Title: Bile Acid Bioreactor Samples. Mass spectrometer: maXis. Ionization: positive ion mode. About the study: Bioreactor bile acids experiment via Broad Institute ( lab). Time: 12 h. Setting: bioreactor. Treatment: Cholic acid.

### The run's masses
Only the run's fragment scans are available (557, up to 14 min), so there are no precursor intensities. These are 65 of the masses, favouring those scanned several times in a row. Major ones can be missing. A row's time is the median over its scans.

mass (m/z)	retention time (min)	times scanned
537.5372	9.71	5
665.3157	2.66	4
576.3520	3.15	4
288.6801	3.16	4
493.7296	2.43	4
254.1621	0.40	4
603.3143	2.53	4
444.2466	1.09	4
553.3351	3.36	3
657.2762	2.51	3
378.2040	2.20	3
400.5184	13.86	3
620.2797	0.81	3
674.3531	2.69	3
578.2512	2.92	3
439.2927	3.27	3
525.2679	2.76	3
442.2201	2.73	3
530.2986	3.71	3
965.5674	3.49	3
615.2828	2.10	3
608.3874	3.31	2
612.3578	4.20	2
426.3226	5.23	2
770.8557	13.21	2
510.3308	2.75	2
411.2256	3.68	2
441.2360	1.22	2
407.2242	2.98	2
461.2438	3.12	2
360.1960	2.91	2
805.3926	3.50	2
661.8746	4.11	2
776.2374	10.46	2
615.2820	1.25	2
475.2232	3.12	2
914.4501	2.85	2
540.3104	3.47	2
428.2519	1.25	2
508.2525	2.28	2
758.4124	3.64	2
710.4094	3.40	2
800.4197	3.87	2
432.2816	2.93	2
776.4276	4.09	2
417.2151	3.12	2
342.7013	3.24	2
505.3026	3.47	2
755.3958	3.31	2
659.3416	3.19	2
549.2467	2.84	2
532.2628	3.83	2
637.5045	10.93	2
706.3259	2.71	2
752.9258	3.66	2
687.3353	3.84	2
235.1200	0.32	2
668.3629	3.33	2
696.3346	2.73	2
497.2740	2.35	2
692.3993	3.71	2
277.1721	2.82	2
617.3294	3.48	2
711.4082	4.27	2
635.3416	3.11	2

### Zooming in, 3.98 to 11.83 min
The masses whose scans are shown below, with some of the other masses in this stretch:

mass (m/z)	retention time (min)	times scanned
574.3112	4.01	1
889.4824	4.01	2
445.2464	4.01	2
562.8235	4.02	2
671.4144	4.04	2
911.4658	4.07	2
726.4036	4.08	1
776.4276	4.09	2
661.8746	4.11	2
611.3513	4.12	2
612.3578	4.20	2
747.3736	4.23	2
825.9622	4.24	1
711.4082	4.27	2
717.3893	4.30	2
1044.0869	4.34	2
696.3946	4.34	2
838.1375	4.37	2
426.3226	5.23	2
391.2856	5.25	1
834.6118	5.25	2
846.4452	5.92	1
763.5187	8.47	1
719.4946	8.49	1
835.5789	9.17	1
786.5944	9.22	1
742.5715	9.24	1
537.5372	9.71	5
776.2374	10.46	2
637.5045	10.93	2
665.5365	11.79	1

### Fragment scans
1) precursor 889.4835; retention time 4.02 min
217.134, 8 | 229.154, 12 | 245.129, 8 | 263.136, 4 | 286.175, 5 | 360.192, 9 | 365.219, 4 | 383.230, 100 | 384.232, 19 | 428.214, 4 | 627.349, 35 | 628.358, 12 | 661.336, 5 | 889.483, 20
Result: [M+H]+ of C46H64N8O10; a weak lead is CCC(C)C(NC(=O)C1CCCN1C(=O)CNC(=O)C1CCCN1C(=O)C(Cc1ccccc1)NC(=O)C1CCCN1C(=O)C(Cc1ccc(O)cc1)NC(=O)C(N)C(C)C)C(=O)O or something close to it. Estimated probability 0.51.
Peak formulas, by exact mass: 217.134 = C13H17N2O+ | 889.483 = C46H65N8O10+ (precursor)
Candidates for C46H64N8O10 [M+H]+, with the chance of each: CCC(C)C(NC(=O)C1CCCN1C(=O)CNC(=O)C1CCCN1C(=O)C(Cc1ccccc1)NC(=O)C1CCCN1C(=O)C(Cc1ccc(O)cc1)NC(=O)C(N)C(C)C)C(=O)O 0.38 | something else 0.62

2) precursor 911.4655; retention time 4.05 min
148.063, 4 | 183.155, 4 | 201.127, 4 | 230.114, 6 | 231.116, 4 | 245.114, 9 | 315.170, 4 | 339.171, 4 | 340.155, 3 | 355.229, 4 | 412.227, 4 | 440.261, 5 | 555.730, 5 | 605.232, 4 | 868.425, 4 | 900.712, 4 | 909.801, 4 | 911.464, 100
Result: Comes out with scan 1, and together they fit one molecule, C46H64N8O10, as [M+H]+ there and [M+Na]+ here. [M+Na]+ of C46H64N8O10; a weak lead is CCC(C)C(NC(=O)C1CCCN1C(=O)CNC(=O)C1CCCN1C(=O)C(Cc1ccccc1)NC(=O)C1CCCN1C(=O)C(Cc1ccc(O)cc1)NC(=O)C(N)C(C)C)C(=O)O or something close to it. Estimated probability 0.50. Likely class: Carboxylic acids and derivatives. This ion alone may not settle the call.
Peak formulas, by exact mass: 148.063 = C6H6N5+ | 868.425 = C44H59N7NaO10+ (C2H5N lost) | 911.464 = C46H64N8NaO10+ (precursor)

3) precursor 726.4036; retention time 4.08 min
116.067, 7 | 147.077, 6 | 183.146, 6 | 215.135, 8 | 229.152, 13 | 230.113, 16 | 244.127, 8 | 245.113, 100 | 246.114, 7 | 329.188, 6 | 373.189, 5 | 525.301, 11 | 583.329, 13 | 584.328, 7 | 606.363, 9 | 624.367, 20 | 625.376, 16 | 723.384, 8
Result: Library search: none. No confident formula.

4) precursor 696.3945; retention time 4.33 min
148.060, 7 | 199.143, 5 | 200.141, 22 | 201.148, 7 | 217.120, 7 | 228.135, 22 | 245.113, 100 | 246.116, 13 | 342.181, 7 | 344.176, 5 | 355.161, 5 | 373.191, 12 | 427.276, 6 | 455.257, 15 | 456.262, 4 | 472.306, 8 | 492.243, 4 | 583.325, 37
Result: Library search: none. No confident formula.

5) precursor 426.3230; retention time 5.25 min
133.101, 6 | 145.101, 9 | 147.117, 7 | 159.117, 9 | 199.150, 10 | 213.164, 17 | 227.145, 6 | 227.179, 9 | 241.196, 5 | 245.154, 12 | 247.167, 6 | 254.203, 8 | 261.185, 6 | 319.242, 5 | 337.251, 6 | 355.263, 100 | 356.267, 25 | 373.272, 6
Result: Neutral formula C24H40O5 ([M+NH4]+); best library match cholic acid, SMILES CC(CCC(=O)O)C1CCC2C3C(O)CC4CC(O)CCC4(C)C3CC(O)C12C.
Peak formulas, by exact mass: 133.101 = C10H13+ | 145.101 = C11H13+ | 147.117 = C11H15+ | 159.117 = C12H15+ | 199.150 = C15H19+ | 213.164 = C16H21+ | 227.145 = C16H19O+ | 227.179 = C17H23+ | 337.251 = C24H33O+ | 355.263 = C24H35O2+

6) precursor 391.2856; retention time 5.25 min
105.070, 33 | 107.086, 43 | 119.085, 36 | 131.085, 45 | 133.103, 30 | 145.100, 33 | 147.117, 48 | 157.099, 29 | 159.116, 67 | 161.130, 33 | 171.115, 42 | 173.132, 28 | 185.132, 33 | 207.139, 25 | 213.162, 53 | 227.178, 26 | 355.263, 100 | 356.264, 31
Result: Elutes with scan 5, and the two masses fit one molecule, C24H40O5, as [M+NH4]+ there and [M+H-H2O]+ here. That would make the ion C24H39O4+.
Peak formulas, by exact mass: 105.070 = C8H9+ | 107.086 = C8H11+ | 119.085 = C9H11+ | 131.085 = C10H11+ | 145.100 = C11H13+ | 147.117 = C11H15+ | 157.099 = C12H13+ | 159.116 = C12H15+ | 171.115 = C13H15+ | 173.132 = C13H17+ | 185.132 = C14H17+ | 207.139 = C13H19O2+ (C11H20O2 lost) | 213.162 = C16H21+ (C8H18O4 lost) | 227.178 = C17H23+ (C7H16O4 lost) | 355.263 = C24H35O2+ (2 H2O lost)

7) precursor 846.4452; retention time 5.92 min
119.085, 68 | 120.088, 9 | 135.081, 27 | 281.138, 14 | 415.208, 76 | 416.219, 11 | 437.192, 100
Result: Ion formula probably C48H64NO12+. This ion alone may not settle the call. Estimated probability 0.68.
Peak formulas, by exact mass: 119.085 = C9H11+ | 135.081 = C9H11O+ | 281.138 = C15H21O5+

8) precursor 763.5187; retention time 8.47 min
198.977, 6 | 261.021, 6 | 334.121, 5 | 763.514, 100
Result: Ion formula probably C38H76NaO13+. This scan alone may not settle the call.

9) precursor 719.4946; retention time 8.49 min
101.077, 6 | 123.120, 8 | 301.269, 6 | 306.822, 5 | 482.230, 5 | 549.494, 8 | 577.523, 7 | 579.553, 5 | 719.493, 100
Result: Ion formula probably C36H72NaO12+. This scan alone may not settle the call.

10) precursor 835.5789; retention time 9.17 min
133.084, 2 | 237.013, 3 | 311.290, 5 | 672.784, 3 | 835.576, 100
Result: Composition C42H84NaO14+; not identified further. This ion alone may not settle the call.

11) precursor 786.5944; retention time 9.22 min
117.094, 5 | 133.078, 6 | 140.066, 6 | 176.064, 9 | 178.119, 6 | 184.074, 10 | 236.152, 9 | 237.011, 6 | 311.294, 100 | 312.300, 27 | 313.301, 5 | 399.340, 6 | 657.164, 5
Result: [M+NH4]+ of C40H80O13; a weak lead is CCCCCCCCCCCCCCCCCC(=O)OCCOCCOCCOCCOCCOCCOCCOCCOCCOCCOCCO or something close to it. This scan alone may not settle the call. Estimated probability 0.60.
Peak formulas, by exact mass: 311.294 = C20H39O2+

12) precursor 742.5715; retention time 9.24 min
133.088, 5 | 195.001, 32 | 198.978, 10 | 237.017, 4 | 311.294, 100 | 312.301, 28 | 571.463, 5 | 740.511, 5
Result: Composition C38H80NO12+; not identified further. Estimated probability 0.98. Likely class: Fatty Acyls.
Peak formulas, by exact mass: 311.294 = C20H39O2+

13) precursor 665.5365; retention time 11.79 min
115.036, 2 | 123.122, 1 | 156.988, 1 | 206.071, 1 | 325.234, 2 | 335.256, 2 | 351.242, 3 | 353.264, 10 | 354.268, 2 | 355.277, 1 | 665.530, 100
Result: Likely formula C38H74O7 ([M+Na]+, ion C38H74NaO7+). Estimated probability 0.90.
Peak formulas, by exact mass: 115.036 = C3H8NaO3+ | 353.264 = C19H38NaO4+ | 665.530 = C38H74NaO7+ (precursor)

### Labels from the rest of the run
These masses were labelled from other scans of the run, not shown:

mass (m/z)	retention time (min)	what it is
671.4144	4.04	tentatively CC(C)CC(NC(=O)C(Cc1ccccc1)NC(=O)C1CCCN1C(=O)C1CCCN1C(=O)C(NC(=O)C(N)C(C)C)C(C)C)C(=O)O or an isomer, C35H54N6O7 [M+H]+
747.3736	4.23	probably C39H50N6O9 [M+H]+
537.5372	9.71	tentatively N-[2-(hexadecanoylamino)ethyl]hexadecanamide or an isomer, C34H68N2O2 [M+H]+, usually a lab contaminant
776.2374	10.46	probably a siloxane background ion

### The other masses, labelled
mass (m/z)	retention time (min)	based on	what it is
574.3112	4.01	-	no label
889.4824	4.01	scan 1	tentatively CCC(C)C(NC(=O)C1CCCN1C(=O)CNC(=O)C1CCCN1C(=O)C(Cc1ccccc1)NC(=O)C1CCCN1C(=O)C(Cc1ccc(O)cc1)NC(=O)C(N)C(C)C)C(=O)O or an isomer, C46H64N8O10 [M+H]+
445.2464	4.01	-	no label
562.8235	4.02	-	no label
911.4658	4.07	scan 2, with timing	probably [M+Na]+ of the molecule that gives 889.4824 (C46H64N8O10)
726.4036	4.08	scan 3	no label
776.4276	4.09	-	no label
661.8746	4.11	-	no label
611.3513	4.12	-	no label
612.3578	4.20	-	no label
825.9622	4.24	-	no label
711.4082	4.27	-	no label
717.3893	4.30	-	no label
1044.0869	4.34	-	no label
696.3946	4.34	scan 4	no label
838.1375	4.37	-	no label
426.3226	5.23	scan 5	putatively cholic acid, C24H40O5 [M+NH4]+
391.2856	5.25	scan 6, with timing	probably [M+H-H2O]+ of the molecule that gives 426.3226 (putatively cholic acid)
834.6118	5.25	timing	probably [2M+NH4]+ of the molecule that gives 426.3226 (putatively cholic acid)
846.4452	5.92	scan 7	tentatively C48H64NO12+
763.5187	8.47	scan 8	tentatively C38H76NaO13+
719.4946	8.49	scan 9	tentatively C36H72NaO12+
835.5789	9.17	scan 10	probably C42H84NaO14+
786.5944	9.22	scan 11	tentatively CCCCCCCCCCCCCCCCCC(=O)OCCOCCOCCOCCOCCOCCOCCOCCOCCOCCOCCO or an isomer, C40H80O13 [M+NH4]+, usually a lab contaminant
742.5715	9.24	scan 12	C38H80NO12+
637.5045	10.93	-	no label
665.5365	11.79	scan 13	probably C38H74O7 [M+Na]+

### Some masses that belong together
- At 4.01 min, 2 masses probably come from one molecule, tentatively CCC(C)C(NC(=O)C1CCCN1C(=O)CNC(=O)C1CCCN1C(=O)C(Cc1ccccc1)NC(=O)C1CCCN1C(=O)C(Cc1ccc(O)cc1)NC(=O)C(N)C(C)C)C(=O)O or an isomer (C46H64N8O10): 889.4824 [M+H]+ and 911.4658 [M+Na]+.
- At 5.23 min, 3 masses probably come from one molecule, putatively cholic acid (C24H40O5): 426.3226 [M+NH4]+, 391.2856 [M+H-H2O]+ and 834.6118 [2M+NH4]+.